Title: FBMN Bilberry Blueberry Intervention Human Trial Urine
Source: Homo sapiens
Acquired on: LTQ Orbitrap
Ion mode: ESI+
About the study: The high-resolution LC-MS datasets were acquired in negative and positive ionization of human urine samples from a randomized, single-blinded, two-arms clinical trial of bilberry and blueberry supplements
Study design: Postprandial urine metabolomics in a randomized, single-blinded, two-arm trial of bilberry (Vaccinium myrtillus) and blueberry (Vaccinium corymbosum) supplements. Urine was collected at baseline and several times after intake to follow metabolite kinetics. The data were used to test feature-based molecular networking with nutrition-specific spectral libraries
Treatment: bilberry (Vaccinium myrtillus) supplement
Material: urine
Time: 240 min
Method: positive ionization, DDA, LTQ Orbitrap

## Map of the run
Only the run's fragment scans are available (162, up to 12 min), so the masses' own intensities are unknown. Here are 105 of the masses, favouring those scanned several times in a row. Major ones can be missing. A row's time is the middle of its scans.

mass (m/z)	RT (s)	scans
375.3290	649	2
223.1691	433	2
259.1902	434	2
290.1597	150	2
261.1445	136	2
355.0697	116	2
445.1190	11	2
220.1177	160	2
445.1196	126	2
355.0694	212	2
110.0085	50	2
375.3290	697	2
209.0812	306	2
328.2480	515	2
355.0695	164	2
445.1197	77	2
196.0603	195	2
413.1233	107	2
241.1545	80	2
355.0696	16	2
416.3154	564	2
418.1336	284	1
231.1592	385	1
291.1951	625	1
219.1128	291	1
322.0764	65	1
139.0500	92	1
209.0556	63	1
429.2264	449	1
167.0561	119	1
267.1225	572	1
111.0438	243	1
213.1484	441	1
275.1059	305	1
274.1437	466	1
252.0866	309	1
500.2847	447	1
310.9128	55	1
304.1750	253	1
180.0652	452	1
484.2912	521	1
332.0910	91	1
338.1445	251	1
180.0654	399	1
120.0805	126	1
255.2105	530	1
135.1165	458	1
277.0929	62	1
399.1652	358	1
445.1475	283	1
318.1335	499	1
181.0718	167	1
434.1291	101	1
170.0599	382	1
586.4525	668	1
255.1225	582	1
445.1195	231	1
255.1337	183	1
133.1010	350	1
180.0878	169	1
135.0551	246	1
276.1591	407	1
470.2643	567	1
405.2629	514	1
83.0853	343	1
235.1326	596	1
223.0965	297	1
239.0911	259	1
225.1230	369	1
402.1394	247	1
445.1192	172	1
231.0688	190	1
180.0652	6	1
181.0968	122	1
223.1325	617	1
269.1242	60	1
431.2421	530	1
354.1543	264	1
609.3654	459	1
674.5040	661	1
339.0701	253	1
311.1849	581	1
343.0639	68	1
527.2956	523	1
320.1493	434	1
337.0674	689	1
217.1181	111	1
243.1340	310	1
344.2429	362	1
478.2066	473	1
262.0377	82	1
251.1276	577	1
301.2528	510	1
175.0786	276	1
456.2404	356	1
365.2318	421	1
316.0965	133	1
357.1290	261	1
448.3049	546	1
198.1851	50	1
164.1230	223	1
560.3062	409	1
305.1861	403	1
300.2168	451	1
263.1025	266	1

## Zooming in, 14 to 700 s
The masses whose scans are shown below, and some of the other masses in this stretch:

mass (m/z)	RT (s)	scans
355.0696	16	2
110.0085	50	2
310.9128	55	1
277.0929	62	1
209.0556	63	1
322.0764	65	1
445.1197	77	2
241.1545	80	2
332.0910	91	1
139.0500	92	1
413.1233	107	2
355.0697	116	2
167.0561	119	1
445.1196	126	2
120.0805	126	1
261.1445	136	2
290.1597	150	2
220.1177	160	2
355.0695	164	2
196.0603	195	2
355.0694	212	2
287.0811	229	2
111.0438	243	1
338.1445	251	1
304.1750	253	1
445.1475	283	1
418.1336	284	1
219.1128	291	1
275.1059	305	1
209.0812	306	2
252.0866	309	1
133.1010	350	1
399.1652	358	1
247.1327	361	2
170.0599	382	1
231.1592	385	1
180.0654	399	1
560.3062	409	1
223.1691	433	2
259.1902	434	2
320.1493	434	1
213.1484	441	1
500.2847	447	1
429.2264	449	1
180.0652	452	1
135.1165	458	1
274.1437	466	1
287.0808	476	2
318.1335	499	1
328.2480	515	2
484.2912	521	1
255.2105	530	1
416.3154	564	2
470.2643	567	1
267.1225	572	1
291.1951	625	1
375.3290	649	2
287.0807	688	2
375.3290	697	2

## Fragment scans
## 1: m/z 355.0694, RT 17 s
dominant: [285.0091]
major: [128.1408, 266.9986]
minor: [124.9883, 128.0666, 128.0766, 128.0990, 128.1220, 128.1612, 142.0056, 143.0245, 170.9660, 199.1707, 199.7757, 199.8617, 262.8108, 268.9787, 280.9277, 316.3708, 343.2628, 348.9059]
Likely siloxane background ion. A better scan would help confirm this. Confidence 0.93.

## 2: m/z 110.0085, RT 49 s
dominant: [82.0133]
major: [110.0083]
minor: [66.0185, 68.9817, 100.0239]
Reads as magnesium adduct ion (MgC3H4NO2+). Confidence 0.71.

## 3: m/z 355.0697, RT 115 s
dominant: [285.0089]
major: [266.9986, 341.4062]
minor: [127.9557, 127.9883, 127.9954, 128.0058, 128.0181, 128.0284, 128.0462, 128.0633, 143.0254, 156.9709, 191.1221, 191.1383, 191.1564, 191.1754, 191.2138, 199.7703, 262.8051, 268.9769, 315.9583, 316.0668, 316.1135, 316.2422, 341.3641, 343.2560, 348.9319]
Likely siloxane background ion. A better scan would help confirm this. Confidence 0.93.

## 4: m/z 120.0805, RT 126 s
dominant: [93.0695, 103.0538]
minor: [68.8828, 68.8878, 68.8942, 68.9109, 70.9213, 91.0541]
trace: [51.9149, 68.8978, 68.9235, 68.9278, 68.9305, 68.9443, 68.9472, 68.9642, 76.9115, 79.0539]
Tentative composition C8H10N+. May be an in-source fragment. Confidence 0.52.
Assigned peaks:
  103.0538: C8H7+ loss of NH3
  93.0695: C7H9+ loss of HCN
  91.0541: C7H7+ loss of CH3N

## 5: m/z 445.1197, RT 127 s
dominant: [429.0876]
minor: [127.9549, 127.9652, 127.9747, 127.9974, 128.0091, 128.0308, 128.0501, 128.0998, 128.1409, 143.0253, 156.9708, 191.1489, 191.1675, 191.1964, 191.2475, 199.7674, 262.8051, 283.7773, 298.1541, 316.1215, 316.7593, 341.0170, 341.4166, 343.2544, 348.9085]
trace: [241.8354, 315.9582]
Likely siloxane background ion. A better scan would help confirm this. Confidence 0.93.

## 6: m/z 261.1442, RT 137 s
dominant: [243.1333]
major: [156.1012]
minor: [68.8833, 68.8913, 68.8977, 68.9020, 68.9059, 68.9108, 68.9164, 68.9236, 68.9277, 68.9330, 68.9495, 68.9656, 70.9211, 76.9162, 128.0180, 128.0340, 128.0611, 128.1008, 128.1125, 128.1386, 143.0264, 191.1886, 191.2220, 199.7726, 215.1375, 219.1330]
C11H21N2O5+; most likely C11H20N2O5 as [M+H]+. No structure assigned. Confidence 0.83.
Assigned peaks:
  243.1333: C11H19N2O4+ loss of H2O
  219.1330: C9H19N2O4+ loss of C2H2O
  156.1012: C8H14NO2+
  128.0340: C5H6NO3+
Ranked candidates for C11H20N2O5 [M+H]+:
  pochonicine, CC(=O)NCC1C(O)C(O)C2C(O)CC(CO)N12 (0.14)
  none of these (0.86)

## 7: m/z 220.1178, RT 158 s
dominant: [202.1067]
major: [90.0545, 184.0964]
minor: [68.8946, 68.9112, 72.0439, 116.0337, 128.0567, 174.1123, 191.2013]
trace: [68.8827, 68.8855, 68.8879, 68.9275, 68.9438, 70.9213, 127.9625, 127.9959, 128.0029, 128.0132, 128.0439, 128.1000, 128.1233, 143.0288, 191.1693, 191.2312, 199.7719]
Likely pantothenic acid, CC(C)(CO)C(O)C(=O)NCCC(=O)O (C9H17NO5, [M+H]+). Confidence 0.77.
Assigned peaks:
  202.1067: C9H16NO4+ loss of H2O
  184.0964: C9H14NO3+ loss of 2 H2O
  174.1123: C8H16NO3+ loss of CH2O2
  116.0337: C4H6NO3+ from *C(=O)NCCC(=O)O
  90.0545: C3H8NO2+
  72.0439: C3H6NO+
Ranked candidates for C9H17NO5 [M+H]+:
  pantothenic acid, CC(C)(CO)C(O)C(=O)NCCC(=O)O (0.77)
  CC(C)(CO)C(O)C(=O)OCCC(N)=O (0.03)
  none of these (0.20)

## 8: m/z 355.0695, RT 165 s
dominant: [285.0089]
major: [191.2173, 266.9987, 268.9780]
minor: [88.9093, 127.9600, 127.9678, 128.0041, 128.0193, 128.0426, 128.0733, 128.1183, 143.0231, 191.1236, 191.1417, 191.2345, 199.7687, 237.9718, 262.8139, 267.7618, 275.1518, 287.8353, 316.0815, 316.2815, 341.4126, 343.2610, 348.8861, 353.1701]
Likely siloxane background ion. A better scan would help confirm this. Confidence 0.93.

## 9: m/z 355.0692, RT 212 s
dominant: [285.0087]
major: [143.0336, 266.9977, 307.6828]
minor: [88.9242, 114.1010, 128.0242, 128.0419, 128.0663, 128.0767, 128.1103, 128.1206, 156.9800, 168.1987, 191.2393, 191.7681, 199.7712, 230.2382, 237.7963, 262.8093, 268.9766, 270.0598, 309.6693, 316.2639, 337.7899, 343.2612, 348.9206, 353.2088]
Likely siloxane background ion. A better scan would help confirm this. Confidence 0.93.

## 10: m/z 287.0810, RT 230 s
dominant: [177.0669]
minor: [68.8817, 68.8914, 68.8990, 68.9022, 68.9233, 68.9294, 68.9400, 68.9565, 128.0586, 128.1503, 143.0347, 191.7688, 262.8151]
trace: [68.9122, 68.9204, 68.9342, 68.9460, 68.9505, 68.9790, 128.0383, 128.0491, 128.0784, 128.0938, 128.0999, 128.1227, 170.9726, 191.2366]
Tentative composition C9H21O6P2+. A better scan would help confirm this. Confidence 0.67.
Assigned peaks:
  177.0669: C7H14O3P+
Ranked candidates for C9H20O6P2 [M+H]+:
  CCC1(COP(C)(=O)OC)COP(C)(=O)OC1 (0.36)
  none of these (0.64)

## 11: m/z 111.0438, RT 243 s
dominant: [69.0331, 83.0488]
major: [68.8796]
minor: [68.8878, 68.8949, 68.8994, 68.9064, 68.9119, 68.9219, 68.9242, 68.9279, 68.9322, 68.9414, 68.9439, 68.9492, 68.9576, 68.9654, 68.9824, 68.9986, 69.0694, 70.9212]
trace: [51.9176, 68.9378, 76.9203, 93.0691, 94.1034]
The ion is C6H7O2+. Confidence 0.92.
Assigned peaks:
  83.0488: C5H7O+ loss of CO
  69.0331: C4H5O+ loss of C2H2O
Ranked candidates for C6H6O2 [M+H]+:
  5-Methylfurfural, Cc1ccc(C=O)o1 (0.05)
  Resorcinol, Oc1cccc(O)c1 (0.04)
  Catechol, Oc1ccccc1O (0.03)
  Hydroquinone, Oc1ccc(O)cc1 (0.03)
  none of these (0.85)

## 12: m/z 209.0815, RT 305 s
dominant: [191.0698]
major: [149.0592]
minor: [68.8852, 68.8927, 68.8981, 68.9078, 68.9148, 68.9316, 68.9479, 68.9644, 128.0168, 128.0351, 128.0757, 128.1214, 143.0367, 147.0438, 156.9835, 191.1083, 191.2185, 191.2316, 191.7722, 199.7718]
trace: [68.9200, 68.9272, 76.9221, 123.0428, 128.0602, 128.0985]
C11H13O4+; most likely C11H12O4 as [M+H]+. No structure assigned. A better scan would help confirm this. Confidence 0.72.
Assigned peaks:
  191.0698: C11H11O3+ loss of H2O
  149.0592: C9H9O2+ loss of C2H4O2
  147.0438: C9H7O2+ loss of C2H6O2

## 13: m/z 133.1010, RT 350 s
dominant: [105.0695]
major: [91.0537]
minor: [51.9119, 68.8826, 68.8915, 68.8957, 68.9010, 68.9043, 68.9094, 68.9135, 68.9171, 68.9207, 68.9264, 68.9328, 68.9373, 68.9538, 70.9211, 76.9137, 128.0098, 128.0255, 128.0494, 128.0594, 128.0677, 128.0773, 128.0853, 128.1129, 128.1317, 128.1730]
The ion is C10H13+. Confidence 0.98.
Assigned peaks:
  105.0695: C8H9+ loss of C2H4
  91.0537: C7H7+ loss of C3H6

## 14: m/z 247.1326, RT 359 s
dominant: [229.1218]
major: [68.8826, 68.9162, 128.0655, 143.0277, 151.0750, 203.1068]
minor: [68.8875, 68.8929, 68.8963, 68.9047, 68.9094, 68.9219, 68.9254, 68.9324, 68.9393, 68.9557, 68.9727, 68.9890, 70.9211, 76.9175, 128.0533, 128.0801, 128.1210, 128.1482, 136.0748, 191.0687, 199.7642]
The ion is C15H19O3+. Much of the strong signal is not assigned to this ion.

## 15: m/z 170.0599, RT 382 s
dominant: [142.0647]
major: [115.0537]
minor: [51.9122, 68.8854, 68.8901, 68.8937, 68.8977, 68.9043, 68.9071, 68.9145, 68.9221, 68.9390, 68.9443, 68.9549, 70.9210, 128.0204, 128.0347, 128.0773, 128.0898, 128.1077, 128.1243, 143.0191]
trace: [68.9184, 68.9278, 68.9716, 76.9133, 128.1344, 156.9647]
The ion is C11H8NO+. Confidence 0.99.
Assigned peaks:
  142.0647: C10H8N+ loss of CO
  115.0537: C9H7+ loss of C2HNO

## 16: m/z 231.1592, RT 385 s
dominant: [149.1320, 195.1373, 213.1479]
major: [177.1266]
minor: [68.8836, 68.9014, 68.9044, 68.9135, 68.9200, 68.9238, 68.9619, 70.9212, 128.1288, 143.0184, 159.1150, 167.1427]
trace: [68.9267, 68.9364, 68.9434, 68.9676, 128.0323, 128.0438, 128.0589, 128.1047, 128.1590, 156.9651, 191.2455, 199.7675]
C12H23O4+; most likely C12H22O4 as [M+H]+. No structure assigned. Confidence 0.97.
Assigned peaks:
  213.1479: C12H21O3+ loss of H2O
  195.1373: C12H19O2+ loss of 2 H2O
  177.1266: C12H17O+ loss of 3 H2O
  167.1427: C11H19O+ loss of CH2O2 + H2O
  149.1320: C11H17+

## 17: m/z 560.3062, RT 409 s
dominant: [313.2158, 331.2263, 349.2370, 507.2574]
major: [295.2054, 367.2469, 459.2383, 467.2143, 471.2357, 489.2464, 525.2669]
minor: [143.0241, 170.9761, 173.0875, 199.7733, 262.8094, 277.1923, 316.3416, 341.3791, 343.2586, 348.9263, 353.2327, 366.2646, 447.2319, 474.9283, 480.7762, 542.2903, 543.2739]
C27H46NO11+; most likely C27H42O11 as [M+NH4]+. No structure assigned. Confidence 0.98.
Assigned peaks:
  525.2669: C27H41O10+ loss of H2O + NH3
  507.2574: C27H39O9+ loss of 2 H2O + NH3
  489.2464: C27H37O8+
  471.2357: C27H35O7+
  459.2383: C26H35O7+
  367.2469: C21H35O5+
  353.2327: C20H33O5+
  349.2370: C21H33O4+
  331.2263: C21H31O3+
  295.2054: C21H27O+
Ranked candidates for C27H42O11 [M+NH4]+:
  Cortolone-3-glucuronide, CC12CC(OC3OC(C(=O)O)C(O)C(O)C3O)CCC1CCC1C2C(=O)CC2(C)C1CCC2(O)C(O)CO (0.27)
  CC12CCC(O)CC1CCC1C2C(O)CC2(C)C1CCC2(O)C(=O)COC1OC(C(=O)O)C(O)C(O)C1O (0.12)
  CC12CCC(OC3OC(C(=O)O)C(O)C(O)C3O)CC1CCC1C2C(=O)CC2(C)C1CCC2(O)C(O)CO (0.10)
  CC12CC(=O)C(OC3OC(C(=O)O)C(O)C(O)C3O)CC1CCC1C2C(O)CC2(C)C1CCC2(O)CCO (0.03)
  none of these (0.48)

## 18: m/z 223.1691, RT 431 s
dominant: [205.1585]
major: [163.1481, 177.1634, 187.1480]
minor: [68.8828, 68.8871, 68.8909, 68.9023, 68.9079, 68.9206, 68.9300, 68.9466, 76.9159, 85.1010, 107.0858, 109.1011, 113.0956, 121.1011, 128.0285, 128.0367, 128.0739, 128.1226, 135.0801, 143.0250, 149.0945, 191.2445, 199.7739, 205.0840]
The ion is C14H23O2+. A better scan would help confirm this. Confidence 0.97.
Assigned peaks:
  205.1585: C14H21O+ loss of H2O
  187.1480: C14H19+ loss of 2 H2O
  177.1634: C13H21+ loss of CH2O2
  163.1481: C12H19+ loss of C2H4O2
  135.0801: C9H11O+ loss of C5H12O
  121.1011: C9H13+
  113.0956: C7H13O+
  109.1011: C8H13+
  107.0858: C8H11+
  85.1010: C6H13+
Ranked candidates:
  Putaminoxin B, CCCCCC1CC=CC(O)CCCC(=O)O1 as [M+H-H2O]+ (0.13)
  CC1CCCC2(C)C1CCC21CCC(=O)O1 as [M+H]+ (0.05)
  none of these (0.82)

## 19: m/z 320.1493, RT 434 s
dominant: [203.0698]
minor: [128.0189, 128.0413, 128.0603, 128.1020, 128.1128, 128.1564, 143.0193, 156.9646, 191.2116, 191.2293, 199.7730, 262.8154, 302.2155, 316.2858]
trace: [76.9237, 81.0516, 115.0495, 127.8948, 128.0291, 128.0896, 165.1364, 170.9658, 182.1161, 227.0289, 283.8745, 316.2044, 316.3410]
Tentative composition C17H22NO5+. Confidence 0.61.
Assigned peaks:
  203.0698: C12H11O3+

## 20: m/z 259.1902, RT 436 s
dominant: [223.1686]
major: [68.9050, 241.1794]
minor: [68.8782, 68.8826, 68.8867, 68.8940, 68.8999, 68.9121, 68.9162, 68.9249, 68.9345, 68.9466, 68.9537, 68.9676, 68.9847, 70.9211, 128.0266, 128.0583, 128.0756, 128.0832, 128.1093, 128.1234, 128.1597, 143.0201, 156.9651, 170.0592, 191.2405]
Tentative composition C14H27O4+. A better scan would help confirm this. Much of the strong signal is not assigned to this ion.

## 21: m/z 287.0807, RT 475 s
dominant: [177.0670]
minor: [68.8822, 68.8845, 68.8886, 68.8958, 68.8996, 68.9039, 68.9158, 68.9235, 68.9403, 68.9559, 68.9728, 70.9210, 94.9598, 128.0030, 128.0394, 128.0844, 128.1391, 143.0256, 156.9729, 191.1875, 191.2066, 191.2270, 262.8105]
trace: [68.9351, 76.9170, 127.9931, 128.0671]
[M+H]+ of C9H20O6P2; best candidate, uncertain: CCC1(COP(C)(=O)OC)COP(C)(=O)OC1. A better scan would help confirm this. Confidence 0.66.
Assigned peaks:
  177.0670: C7H14O3P+
Ranked candidates for C9H20O6P2 [M+H]+:
  CCC1(COP(C)(=O)OC)COP(C)(=O)OC1 (0.66)
  none of these (0.34)

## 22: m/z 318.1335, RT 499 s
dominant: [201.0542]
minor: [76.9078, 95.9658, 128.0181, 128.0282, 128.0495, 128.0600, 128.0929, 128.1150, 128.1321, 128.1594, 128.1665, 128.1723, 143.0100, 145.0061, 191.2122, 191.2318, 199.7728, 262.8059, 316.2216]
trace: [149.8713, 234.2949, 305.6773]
Tentative composition C17H20NO5+. Confidence 0.73.
Assigned peaks:
  201.0542: C12H9O3+

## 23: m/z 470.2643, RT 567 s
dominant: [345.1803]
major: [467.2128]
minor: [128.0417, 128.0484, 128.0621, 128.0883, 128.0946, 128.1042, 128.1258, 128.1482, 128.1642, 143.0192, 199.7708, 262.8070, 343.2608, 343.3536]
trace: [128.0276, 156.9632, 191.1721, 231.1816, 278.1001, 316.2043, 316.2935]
Tentative composition C26H36N3O5+. Confidence 0.59.
Assigned peaks:
  345.1803: C19H25N2O4+

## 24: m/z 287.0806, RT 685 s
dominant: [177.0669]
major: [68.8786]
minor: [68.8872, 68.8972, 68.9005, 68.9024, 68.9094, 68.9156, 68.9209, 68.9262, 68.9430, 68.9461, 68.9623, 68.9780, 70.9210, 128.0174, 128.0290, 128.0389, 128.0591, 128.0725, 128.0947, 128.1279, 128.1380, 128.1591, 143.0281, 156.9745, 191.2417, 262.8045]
Tentative composition C9H21O6P2+.

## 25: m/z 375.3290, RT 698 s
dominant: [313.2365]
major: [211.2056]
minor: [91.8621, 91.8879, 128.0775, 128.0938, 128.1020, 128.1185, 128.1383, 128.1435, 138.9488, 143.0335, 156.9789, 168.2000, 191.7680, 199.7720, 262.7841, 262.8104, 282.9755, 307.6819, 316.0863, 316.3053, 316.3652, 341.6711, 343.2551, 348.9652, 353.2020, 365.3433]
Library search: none. No confident formula.

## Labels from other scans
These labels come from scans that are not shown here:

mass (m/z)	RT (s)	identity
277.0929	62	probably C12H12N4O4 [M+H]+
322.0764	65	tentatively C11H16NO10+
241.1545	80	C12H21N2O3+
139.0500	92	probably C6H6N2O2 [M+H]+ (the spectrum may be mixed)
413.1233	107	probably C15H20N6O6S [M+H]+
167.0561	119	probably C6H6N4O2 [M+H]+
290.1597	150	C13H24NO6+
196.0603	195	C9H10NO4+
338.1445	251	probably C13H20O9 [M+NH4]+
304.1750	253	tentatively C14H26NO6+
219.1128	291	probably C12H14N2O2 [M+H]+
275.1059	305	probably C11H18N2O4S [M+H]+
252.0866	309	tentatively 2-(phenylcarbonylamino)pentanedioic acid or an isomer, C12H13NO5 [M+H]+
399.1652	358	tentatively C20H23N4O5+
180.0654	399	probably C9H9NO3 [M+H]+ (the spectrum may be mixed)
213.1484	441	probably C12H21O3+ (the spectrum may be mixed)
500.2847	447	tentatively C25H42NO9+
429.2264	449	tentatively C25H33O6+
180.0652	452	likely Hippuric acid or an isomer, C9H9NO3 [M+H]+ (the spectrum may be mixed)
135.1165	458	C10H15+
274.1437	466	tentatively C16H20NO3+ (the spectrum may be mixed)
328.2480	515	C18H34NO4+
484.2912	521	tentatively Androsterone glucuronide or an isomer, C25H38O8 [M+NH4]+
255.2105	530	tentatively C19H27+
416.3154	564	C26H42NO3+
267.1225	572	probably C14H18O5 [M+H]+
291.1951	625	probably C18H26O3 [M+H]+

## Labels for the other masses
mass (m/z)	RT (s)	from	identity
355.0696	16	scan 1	probably a siloxane background ion
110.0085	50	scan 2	probably a magnesium adduct ion
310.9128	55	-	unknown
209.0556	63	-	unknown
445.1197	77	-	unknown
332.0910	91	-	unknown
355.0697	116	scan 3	probably a siloxane background ion
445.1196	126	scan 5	probably a siloxane background ion
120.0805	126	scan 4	tentatively C8H10N+
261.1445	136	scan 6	probably C11H20N2O5 [M+H]+
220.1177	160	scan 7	likely pantothenic acid, C9H17NO5 [M+H]+
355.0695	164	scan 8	probably a siloxane background ion
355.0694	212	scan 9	probably a siloxane background ion
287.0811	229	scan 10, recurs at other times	tentatively C9H21O6P2+ (perhaps background, or a peak's tail)
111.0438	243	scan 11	C6H7O2+
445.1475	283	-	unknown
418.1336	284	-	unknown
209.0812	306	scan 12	probably C11H12O4 [M+H]+
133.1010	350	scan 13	C10H13+
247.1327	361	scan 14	probably C15H19O3+ (the spectrum may be mixed)
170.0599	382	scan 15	C11H8NO+
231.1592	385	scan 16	probably C12H22O4 [M+H]+
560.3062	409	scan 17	probably C27H42O11 [M+NH4]+
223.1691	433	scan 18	probably C14H23O2+
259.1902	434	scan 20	tentatively C14H27O4+ (the spectrum may be mixed)
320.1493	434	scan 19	tentatively C17H22NO5+
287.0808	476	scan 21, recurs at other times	tentatively CCC1(COP(C)(=O)OC)COP(C)(=O)OC1, C9H20O6P2 [M+H]+, usually a lab contaminant (perhaps background, or a peak's tail)
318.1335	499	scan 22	tentatively C17H20NO5+
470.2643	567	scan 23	tentatively C26H36N3O5+
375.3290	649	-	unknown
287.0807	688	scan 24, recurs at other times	tentatively C9H21O6P2+ (perhaps background, or a peak's tail)
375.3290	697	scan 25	unknown